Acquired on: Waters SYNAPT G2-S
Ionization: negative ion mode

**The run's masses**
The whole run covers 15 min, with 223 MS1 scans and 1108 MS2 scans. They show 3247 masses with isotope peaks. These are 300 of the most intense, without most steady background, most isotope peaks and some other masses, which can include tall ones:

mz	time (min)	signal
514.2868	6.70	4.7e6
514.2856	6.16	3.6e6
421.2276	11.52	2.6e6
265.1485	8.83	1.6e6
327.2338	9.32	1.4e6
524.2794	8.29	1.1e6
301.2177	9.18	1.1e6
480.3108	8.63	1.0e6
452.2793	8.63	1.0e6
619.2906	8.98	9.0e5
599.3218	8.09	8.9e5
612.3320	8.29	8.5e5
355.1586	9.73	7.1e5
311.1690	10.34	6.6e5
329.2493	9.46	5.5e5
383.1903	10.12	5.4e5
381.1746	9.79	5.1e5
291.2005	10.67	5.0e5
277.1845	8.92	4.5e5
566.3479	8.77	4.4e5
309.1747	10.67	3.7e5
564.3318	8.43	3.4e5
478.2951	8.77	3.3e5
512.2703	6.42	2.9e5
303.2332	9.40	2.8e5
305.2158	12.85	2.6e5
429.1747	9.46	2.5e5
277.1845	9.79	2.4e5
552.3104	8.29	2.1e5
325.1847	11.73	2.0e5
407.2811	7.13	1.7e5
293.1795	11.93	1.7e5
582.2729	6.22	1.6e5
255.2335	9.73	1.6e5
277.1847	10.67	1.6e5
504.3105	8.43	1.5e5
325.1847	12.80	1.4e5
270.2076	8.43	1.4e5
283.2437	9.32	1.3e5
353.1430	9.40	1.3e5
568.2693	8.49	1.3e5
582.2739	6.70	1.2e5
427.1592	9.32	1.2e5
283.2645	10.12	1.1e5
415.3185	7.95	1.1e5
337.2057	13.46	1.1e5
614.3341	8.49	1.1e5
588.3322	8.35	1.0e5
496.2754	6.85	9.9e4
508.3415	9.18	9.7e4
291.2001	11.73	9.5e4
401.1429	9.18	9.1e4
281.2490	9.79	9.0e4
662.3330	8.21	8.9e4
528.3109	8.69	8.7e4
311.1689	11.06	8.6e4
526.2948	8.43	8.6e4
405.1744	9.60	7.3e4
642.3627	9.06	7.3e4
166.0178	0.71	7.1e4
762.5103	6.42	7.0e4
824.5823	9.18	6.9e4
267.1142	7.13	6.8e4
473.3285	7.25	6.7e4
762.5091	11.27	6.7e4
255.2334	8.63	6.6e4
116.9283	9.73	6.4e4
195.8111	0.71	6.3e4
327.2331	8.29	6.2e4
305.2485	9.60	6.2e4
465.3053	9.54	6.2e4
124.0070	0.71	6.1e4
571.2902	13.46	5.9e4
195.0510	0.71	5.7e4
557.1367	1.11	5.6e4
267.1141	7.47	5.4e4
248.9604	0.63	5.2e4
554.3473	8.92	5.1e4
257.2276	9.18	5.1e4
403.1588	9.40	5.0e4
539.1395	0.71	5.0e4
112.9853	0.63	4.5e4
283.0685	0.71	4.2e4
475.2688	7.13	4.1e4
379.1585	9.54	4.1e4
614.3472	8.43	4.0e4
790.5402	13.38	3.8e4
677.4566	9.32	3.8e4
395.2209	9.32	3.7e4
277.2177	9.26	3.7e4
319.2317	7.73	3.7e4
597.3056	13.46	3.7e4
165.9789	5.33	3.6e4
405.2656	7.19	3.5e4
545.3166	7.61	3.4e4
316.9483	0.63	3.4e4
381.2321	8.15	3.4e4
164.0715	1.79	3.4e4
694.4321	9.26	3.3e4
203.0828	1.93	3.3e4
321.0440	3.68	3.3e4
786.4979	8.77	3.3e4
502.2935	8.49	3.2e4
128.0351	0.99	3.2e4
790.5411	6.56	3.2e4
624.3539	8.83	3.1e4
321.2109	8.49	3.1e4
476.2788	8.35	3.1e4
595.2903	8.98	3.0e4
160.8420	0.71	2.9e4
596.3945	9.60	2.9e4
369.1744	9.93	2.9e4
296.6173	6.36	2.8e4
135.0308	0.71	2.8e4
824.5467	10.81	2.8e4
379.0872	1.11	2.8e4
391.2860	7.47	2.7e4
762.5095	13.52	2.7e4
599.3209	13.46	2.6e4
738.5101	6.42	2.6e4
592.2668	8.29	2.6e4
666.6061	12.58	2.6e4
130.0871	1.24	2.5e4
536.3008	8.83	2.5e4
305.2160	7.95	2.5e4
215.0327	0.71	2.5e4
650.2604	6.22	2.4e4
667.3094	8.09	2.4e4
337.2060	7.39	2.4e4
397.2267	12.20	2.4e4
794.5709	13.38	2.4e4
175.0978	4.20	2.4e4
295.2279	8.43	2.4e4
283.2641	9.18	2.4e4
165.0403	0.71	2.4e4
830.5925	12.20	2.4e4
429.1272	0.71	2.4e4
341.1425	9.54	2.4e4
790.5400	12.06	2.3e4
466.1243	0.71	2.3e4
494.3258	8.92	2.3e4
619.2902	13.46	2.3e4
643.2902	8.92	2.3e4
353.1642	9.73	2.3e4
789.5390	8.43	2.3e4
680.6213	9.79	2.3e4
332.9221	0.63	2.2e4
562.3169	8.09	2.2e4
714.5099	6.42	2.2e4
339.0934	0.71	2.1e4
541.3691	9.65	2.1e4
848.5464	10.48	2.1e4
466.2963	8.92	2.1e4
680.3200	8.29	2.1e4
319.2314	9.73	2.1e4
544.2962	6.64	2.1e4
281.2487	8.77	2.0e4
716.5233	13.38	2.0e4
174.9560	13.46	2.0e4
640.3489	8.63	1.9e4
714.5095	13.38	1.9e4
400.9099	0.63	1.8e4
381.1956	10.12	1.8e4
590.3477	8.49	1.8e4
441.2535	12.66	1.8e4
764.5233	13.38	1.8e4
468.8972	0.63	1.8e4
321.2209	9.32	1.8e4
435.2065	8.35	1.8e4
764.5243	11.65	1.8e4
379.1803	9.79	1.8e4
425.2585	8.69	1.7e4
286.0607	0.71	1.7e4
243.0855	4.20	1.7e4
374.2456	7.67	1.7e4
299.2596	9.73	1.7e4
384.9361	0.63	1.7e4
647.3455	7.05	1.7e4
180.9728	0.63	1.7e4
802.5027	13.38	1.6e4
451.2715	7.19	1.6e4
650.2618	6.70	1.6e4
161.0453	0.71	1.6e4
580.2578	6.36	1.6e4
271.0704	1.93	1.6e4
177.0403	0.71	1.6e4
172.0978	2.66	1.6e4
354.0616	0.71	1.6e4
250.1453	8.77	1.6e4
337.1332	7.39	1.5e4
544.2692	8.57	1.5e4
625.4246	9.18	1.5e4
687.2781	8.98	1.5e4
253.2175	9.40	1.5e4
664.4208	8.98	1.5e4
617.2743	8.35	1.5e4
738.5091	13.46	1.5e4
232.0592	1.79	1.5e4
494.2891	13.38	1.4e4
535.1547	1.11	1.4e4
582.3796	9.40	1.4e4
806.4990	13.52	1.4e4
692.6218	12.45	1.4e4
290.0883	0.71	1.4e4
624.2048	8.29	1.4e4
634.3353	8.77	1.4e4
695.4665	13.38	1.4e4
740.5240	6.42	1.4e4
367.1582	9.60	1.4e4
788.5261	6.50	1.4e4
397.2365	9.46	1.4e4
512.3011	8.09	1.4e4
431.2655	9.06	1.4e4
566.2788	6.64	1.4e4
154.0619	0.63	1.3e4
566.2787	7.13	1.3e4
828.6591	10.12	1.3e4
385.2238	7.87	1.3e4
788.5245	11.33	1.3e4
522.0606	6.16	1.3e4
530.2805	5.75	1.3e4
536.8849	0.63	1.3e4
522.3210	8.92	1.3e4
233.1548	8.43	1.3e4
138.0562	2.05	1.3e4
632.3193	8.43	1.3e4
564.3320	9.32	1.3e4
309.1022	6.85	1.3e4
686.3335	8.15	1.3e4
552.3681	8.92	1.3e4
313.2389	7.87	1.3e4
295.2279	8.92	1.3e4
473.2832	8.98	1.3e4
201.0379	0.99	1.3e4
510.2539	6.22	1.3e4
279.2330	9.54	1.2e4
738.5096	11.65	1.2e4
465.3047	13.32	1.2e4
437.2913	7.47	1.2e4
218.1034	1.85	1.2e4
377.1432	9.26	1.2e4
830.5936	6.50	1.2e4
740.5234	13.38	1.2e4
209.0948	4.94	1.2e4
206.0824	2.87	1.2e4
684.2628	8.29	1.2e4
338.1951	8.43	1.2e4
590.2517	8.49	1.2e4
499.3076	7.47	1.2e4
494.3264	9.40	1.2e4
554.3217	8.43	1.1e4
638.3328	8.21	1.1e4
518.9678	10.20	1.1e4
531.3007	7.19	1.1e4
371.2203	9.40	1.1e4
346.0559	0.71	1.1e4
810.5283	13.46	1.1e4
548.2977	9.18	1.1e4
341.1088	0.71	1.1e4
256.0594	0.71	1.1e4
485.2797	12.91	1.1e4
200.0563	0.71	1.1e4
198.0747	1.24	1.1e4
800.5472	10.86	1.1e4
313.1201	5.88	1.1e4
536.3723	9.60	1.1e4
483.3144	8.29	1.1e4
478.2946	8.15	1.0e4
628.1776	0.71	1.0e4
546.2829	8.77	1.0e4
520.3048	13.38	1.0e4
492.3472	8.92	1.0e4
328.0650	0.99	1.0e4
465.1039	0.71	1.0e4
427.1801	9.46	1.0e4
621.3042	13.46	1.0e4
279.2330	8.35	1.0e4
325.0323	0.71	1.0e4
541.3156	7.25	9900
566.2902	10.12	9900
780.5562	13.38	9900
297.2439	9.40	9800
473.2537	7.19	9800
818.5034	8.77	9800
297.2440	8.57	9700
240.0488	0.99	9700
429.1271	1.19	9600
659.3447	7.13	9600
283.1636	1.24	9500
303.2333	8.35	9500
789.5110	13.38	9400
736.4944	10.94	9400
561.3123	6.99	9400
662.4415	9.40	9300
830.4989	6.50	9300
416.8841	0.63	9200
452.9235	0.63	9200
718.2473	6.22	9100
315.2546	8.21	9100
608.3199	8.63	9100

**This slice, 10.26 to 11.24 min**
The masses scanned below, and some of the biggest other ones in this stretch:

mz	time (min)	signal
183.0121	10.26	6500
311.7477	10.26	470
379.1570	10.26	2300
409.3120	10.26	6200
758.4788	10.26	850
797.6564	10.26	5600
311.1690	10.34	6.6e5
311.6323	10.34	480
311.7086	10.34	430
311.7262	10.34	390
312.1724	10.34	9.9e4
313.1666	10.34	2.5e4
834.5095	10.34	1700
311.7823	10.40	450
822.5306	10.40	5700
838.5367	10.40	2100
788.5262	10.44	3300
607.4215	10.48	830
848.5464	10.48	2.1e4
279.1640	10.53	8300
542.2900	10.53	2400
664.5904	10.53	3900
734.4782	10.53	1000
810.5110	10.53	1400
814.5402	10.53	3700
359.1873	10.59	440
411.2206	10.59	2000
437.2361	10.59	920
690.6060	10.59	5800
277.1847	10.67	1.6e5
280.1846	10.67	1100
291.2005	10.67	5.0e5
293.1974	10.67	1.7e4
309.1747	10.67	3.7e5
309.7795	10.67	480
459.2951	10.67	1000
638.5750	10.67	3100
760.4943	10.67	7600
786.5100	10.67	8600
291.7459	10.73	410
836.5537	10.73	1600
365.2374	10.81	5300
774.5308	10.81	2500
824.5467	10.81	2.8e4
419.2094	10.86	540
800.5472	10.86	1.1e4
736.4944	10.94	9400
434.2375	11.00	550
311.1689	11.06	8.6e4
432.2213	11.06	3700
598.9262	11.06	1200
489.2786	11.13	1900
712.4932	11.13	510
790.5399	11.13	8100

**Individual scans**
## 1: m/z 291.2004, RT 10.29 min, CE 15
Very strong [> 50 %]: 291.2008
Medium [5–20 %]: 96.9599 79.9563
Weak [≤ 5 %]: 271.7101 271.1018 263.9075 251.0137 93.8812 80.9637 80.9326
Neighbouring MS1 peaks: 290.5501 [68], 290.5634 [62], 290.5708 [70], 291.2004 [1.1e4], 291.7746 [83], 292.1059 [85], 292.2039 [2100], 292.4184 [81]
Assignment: Composition C15H31O3S-; not identified further. A better scan would help confirm this.

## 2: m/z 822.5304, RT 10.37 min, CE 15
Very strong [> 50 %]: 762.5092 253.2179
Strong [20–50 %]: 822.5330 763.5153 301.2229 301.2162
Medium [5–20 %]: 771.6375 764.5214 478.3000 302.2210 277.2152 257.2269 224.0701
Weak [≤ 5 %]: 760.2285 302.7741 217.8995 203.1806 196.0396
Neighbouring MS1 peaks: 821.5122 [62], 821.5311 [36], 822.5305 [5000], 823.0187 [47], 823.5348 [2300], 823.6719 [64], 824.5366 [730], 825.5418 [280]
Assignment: [M+HCOO]- of PC 16:1_20:5, C44H76NO8P (rule-based lipid annotation).
Assigned peaks:
822.5330 C45H77NO10P- precursor
762.5092 C43H73NO8P-
301.2162 C20H29O2-
257.2269 C19H29-
253.2179 C16H29O2-
224.0701 C7H15NO5P-
203.1806 C15H23-

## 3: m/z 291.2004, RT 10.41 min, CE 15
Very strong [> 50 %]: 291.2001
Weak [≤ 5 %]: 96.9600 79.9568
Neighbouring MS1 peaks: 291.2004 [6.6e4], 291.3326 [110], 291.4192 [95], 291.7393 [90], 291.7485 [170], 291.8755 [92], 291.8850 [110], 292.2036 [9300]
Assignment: C15H31O3S-; most likely C15H32O3S as [M-H]-. No structure assigned. Confidence 0.91. Likely class: Organic sulfonic acids and derivatives. A better scan would help confirm this.

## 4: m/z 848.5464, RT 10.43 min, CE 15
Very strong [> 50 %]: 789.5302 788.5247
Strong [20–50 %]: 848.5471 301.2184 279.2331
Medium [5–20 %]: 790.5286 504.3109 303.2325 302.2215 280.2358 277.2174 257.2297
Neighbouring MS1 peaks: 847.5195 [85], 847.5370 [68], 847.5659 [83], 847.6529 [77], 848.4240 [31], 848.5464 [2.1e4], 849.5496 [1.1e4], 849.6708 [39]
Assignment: Lipid: PC 18:2_20:5 (C46H78NO8P, [M+HCOO]-).
Assigned peaks:
848.5471 C47H79NO10P- precursor
789.5302 C45H76NO8P-•
788.5247 C45H75NO8P-
504.3109 C25H47NO7P-
303.2325 C20H31O2-
301.2184 C20H29O2-
279.2331 C18H31O2-
277.2174 C18H29O2-

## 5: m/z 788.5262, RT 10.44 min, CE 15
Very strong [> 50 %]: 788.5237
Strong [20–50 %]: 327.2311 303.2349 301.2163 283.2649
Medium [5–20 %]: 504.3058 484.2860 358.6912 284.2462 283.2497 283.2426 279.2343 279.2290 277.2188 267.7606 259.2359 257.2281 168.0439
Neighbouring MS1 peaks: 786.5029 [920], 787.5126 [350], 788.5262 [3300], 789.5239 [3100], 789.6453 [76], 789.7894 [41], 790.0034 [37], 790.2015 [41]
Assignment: Tentative composition C45H75NO8P-. Confidence 0.75. Likely class: Glycerophospholipids.
Structure candidates for C45H76NO8P [M-H]-, most likely first:
CCC=CCC=CCC=CCC=CCC=CCCCC(=O)OC(COC(=O)CCCCCCCC=CCC=CCCCCC)COP(=O)(O)OCCN(C)C: 0.08
CCC=CCC=CCC=CCC=CCC=CCCCC(=O)OCC(COP(=O)(O)OCCN(C)C)OC(=O)CCCCCCCC=CCC=CCCCCC: 0.04
CCC=CCC=CCC=CCC=CCC=CCCCC(=O)OCC(O)COP(=O)(O)OCCNC(=O)CCCCCCCCCC=CCC=CCCCCC: 0.03
other: 0.85
Assigned peaks:
788.5237 C45H75NO8P- precursor
327.2311 C15H36O5P-
301.2163 C20H29O2-
283.2649 C18H35O2-
283.2426 C21H31-
257.2281 C19H29-
168.0439 C4H11NO4P-

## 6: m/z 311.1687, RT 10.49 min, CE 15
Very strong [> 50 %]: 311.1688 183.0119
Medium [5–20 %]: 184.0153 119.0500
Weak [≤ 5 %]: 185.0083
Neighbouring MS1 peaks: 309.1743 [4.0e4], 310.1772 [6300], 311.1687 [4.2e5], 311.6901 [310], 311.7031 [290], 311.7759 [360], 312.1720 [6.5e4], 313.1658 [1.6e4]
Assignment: C17H27O3S-; most likely C17H28O3S as [M-H]-. No structure assigned. Confidence 0.99.
Structure candidates for C17H28O3S [M-H]-, most likely first:
4-undecan-3-ylbenzenesulfonic acid, CCCCCCCCC(CC)c1ccc(S(=O)(=O)O)cc1: 0.13
4-undecan-6-ylbenzenesulfonic acid, CCCCCC(CCCCC)c1ccc(S(=O)(=O)O)cc1: 0.11
C11-LAS, CCCCCCC(CCCC)c1ccc(S(=O)(=O)O)cc1: 0.07
4-undecan-2-ylbenzenesulfonic acid, CCCCCCCCCC(C)c1ccc(S(=O)(=O)O)cc1: 0.07
other: 0.62
Assigned peaks:
311.1688 C17H27O3S- precursor
183.0119 C8H7O3S-
119.0500 C8H7O-

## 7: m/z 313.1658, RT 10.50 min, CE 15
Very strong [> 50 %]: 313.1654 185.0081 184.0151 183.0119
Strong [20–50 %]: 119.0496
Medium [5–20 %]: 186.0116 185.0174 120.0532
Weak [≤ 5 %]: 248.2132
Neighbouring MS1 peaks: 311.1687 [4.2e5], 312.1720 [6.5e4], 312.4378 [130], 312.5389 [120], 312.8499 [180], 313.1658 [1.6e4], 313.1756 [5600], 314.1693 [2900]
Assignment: Composition C17H27O3S-; not identified further. The selected precursor is its M+2 isotope peak.

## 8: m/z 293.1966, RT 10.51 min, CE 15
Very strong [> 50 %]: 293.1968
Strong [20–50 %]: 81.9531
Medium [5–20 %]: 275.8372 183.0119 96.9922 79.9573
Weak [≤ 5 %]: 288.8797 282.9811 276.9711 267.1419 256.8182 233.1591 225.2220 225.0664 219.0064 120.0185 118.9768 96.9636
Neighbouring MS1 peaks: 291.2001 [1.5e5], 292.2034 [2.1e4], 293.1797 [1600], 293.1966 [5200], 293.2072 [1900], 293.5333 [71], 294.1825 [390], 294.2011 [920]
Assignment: Tentative composition C15H31O3S-. The selected precursor is its M+2 isotope peak.

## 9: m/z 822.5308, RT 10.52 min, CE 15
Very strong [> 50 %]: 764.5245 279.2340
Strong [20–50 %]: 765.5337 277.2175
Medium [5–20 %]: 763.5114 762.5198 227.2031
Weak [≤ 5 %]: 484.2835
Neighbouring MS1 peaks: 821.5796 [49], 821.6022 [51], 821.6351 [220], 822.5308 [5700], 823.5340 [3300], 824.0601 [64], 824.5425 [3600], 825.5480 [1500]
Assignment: C45H77NO10P-; most likely C44H76NO8P as [M+HCOO]-. No structure assigned. Confidence 0.84.
Assigned peaks:
765.5337 C43H76NO8P-•
764.5245 C43H75NO8P-
484.2835 C25H43NO6P-
279.2340 C18H31O2-
277.2175 C18H29O2-

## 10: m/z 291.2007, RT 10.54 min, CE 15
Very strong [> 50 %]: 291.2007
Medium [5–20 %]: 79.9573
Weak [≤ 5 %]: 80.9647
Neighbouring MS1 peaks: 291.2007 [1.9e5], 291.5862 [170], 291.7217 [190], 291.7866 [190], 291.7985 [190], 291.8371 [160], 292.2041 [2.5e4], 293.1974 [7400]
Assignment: C15H31O3S-; most likely C15H32O3S as [M-H]-. No structure assigned. Confidence 0.97. Likely class: Organic sulfonic acids and derivatives.
Assigned peaks:
291.2007 C15H31O3S- precursor
80.9647 HO3S-

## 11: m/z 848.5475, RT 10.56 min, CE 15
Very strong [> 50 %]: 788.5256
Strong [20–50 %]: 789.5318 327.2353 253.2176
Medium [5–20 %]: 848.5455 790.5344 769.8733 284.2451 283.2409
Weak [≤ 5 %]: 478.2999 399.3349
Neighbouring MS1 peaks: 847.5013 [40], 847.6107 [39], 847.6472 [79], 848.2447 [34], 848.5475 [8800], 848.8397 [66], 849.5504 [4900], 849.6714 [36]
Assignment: The fragments point to phosphatidylcholine: PC 16:1_22:6, C46H78NO8P, [M+HCOO]-. Chain lengths come from the fragments; sn-positions and double-bond positions are open.
Assigned peaks:
848.5455 C47H79NO10P- precursor
788.5256 C45H75NO8P-
253.2176 C16H29O2-

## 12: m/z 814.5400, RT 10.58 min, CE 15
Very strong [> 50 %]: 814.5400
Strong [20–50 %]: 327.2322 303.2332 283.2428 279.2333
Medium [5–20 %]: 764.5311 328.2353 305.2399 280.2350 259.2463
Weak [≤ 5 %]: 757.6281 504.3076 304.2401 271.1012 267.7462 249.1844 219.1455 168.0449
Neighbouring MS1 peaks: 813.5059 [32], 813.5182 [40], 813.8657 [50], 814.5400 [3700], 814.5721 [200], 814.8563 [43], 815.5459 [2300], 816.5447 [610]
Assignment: [M-H]- of C47H78NO8P; a weak lead is CCC=CCC=CCC=CCC=CCC=CCC=CCCC(=O)OCC(COP(=O)(O)OCCN(C)C)OC(=O)CCCCCCCC=CCC=CCCCCC or something close to it. Confidence 0.50.
Structure candidates for C47H78NO8P [M-H]-, most likely first:
CCC=CCC=CCC=CCC=CCC=CCC=CCCC(=O)OCC(COP(=O)(O)OCCN(C)C)OC(=O)CCCCCCCC=CCC=CCCCCC: 0.15
CCC=CCC=CCC=CCC=CCC=CCC=CCCC(=O)OC(COC(=O)CCCCCCCC=CCC=CCCCCC)COP(=O)(O)OCCN(C)C: 0.14
other: 0.71
Assigned peaks:
814.5400 C47H77NO8P- precursor
327.2322 C22H31O2-
303.2332 C20H31O2-
283.2428 C21H31-
279.2333 C18H31O2-
168.0449 C11H6NO-

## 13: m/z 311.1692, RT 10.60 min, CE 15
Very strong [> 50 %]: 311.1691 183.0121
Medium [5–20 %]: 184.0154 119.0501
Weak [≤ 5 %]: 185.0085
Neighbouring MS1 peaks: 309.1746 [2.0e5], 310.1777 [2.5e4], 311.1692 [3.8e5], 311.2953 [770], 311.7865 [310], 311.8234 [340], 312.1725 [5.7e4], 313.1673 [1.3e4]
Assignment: C17H27O3S-; most likely C17H28O3S as [M-H]-. No structure assigned. Confidence 0.99.
Structure candidates for C17H28O3S [M-H]-, most likely first:
4-undecan-3-ylbenzenesulfonic acid, CCCCCCCCC(CC)c1ccc(S(=O)(=O)O)cc1: 0.13
4-undecan-6-ylbenzenesulfonic acid, CCCCCC(CCCCC)c1ccc(S(=O)(=O)O)cc1: 0.11
C11-LAS, CCCCCCC(CCCC)c1ccc(S(=O)(=O)O)cc1: 0.07
4-undecan-2-ylbenzenesulfonic acid, CCCCCCCCCC(C)c1ccc(S(=O)(=O)O)cc1: 0.07
other: 0.62
Assigned peaks:
311.1691 C17H27O3S- precursor
183.0121 C8H7O3S-
119.0501 C8H7O-

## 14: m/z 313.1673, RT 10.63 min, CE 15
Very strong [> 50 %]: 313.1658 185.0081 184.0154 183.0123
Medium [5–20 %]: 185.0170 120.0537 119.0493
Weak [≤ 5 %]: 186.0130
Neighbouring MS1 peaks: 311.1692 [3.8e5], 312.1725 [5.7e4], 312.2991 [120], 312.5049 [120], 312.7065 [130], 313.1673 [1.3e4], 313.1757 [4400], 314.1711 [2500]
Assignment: Tentative composition C17H27O3S-. The selected precursor is its M+2 isotope peak.

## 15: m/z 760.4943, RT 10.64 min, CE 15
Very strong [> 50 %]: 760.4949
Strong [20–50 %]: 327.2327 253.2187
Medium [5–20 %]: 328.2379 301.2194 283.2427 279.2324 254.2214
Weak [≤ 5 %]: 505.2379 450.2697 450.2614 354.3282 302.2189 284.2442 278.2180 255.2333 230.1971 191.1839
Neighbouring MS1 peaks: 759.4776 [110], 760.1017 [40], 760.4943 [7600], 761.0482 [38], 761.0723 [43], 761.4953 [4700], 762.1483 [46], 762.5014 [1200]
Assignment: Composition C43H71NO8P-; not identified further.

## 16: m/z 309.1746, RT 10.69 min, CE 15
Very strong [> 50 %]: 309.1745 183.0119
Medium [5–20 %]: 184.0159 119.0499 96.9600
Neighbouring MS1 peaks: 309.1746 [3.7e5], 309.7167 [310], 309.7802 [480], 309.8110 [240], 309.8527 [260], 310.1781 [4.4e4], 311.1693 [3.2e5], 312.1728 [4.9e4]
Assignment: Tentative composition C14H29O5S-.

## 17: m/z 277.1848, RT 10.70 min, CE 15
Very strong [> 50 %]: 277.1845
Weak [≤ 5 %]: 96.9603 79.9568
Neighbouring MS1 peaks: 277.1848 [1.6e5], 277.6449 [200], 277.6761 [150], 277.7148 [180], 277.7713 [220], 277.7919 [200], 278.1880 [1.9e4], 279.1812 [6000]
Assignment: C14H29O3S-; most likely C14H30O3S as [M-H]-. No structure assigned. Confidence 0.91. Likely class: Organic sulfonic acids and derivatives. A better scan would help confirm this.
Structure candidates for C14H30O3S [M-H]-, most likely first:
tetradecane-1-sulfonic acid, CCCCCCCCCCCCCCS(=O)(=O)O: 0.42
tetradecane-6-sulfonic acid, CCCCCCCCC(CCCCC)S(=O)(=O)O: 0.03
tetradecane-5-sulfonic acid, CCCCCCCCCC(CCCC)S(=O)(=O)O: 0.03
other: 0.52

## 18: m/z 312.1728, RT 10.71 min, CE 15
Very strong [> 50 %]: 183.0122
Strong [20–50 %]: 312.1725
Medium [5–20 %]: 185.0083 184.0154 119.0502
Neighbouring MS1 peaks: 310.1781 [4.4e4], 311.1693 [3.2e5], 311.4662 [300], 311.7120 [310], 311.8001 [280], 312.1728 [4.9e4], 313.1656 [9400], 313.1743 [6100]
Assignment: C17H27O3S-; most likely C17H28O3S as [M-H]-. No structure assigned. The selected precursor is its M+1 isotope peak. Confidence 0.93.

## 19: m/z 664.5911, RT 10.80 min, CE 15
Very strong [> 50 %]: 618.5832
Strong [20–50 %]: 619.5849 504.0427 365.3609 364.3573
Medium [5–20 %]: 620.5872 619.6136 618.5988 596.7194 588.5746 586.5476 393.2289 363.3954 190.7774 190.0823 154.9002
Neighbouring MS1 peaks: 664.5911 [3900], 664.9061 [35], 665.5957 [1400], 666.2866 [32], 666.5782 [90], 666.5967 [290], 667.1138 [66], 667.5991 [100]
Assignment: Tentative composition C41H78NO5-.

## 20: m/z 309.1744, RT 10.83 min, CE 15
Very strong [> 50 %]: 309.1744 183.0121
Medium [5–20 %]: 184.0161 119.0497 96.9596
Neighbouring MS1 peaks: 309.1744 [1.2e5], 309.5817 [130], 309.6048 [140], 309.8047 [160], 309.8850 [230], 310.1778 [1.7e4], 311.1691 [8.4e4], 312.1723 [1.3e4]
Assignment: Tentative composition C14H29O5S-.

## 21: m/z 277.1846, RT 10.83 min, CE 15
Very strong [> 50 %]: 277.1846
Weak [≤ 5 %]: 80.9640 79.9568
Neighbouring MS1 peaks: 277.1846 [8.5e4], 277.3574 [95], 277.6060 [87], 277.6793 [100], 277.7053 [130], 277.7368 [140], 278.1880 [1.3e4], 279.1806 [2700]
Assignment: C14H29O3S-; most likely C14H30O3S as [M-H]-. No structure assigned. Confidence 0.98. Likely class: Organic sulfonic acids and derivatives.
Structure candidates for C14H30O3S [M-H]-, most likely first:
tetradecane-1-sulfonic acid, CCCCCCCCCCCCCCS(=O)(=O)O: 0.28
tetradecane-6-sulfonic acid, CCCCCCCCC(CCCCC)S(=O)(=O)O: 0.03
tetradecane-5-sulfonic acid, CCCCCCCCCC(CCCC)S(=O)(=O)O: 0.03
other: 0.66

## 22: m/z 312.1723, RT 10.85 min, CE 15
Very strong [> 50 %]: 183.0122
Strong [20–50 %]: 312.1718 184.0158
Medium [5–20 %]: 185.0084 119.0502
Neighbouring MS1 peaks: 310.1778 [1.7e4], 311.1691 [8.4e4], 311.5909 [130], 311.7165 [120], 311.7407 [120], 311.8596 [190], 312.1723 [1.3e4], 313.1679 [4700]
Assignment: C17H27O3S-; most likely C17H28O3S as [M-H]-. No structure assigned. Confidence 0.93. Likely class: Benzene and substituted derivatives. The selected precursor is its M+1 isotope peak.

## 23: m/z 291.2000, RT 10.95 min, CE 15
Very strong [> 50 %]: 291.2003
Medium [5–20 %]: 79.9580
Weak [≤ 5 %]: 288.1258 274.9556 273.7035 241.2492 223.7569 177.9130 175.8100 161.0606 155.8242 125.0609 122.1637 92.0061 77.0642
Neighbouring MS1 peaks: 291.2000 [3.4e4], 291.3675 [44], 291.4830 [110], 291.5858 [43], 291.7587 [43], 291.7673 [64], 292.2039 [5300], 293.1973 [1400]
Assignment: Candidate ion formulas, none certain: C15H31O3S- 0.15.

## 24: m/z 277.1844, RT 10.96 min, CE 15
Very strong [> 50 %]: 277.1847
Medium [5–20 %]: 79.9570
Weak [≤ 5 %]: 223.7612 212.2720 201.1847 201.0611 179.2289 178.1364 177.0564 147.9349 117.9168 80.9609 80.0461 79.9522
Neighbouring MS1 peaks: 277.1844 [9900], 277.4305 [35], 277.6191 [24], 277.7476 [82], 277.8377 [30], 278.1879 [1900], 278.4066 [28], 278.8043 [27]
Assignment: Composition C14H29O3S-; not identified further. A better scan would help confirm this.

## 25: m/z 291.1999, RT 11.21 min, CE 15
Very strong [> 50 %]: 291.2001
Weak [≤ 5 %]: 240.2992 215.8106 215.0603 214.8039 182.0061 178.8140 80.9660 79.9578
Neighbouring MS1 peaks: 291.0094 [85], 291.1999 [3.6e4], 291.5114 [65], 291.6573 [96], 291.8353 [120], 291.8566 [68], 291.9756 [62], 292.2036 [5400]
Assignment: Candidate ion formulas, none certain: C15H31O3S- 0.13.

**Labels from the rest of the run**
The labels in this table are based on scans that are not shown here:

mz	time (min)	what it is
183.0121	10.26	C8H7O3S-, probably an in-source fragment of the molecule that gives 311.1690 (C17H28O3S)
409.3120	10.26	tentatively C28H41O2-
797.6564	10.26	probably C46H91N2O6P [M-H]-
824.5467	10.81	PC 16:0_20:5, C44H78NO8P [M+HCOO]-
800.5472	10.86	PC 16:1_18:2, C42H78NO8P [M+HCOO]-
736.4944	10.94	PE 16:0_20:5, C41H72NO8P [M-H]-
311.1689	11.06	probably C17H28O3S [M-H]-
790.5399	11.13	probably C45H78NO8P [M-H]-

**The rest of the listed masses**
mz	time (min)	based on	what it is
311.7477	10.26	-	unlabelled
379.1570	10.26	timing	probably [M-H+HCOONa]- of the molecule that gives 311.1690 (C17H28O3S)
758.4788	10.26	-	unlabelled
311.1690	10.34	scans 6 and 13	probably C17H28O3S [M-H]-
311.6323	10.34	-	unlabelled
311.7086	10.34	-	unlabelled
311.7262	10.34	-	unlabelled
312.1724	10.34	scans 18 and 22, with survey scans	probably an isotope peak of 311.1690
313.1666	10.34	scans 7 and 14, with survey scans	probably an isotope peak of 311.1690
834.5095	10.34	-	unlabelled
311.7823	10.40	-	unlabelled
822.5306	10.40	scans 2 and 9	PC 16:1_20:5, C44H76NO8P [M+HCOO]-
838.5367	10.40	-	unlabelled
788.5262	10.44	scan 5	tentatively C45H75NO8P-
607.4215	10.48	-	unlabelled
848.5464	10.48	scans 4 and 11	PC 18:2_20:5, C46H78NO8P [M+HCOO]-
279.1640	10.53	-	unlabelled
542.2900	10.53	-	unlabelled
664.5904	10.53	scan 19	tentatively C41H78NO5-
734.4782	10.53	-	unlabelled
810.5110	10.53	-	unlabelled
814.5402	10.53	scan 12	tentatively CCC=CCC=CCC=CCC=CCC=CCC=CCCC(=O)OCC(COP(=O)(O)OCCN(C)C)OC(=O)CCCCCCCC=CCC=CCCCCC or an isomer, C47H78NO8P [M-H]-
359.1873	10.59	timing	probably [M-H+HCOONa]- of the molecule that gives 291.2005 (C15H32O3S)
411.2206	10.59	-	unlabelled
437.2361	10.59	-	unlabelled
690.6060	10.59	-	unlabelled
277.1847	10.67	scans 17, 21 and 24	probably C14H30O3S [M-H]-
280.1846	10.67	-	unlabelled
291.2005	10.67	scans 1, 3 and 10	probably C15H32O3S [M-H]-
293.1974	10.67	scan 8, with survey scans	probably an isotope peak of 291.2005
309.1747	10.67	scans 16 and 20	tentatively C14H29O5S-
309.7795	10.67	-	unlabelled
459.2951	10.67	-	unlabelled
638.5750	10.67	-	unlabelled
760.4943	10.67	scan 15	probably C43H71NO8P-
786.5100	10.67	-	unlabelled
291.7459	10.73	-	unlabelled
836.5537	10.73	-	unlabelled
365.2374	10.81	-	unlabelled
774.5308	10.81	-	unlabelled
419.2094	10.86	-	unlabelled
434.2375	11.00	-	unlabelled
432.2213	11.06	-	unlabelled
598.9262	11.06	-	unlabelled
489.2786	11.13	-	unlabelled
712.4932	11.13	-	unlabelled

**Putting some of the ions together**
- At 10.34 min, 3 masses probably come from one molecule, C17H28O3S: 311.1690 [M-H]-, 379.1570 [M-H+HCOONa]- and 183.0121 fragment.
- At 10.67 min, 2 masses probably come from one molecule, C15H32O3S: 291.2005 [M-H]- and 359.1873 [M-H+HCOONa]-.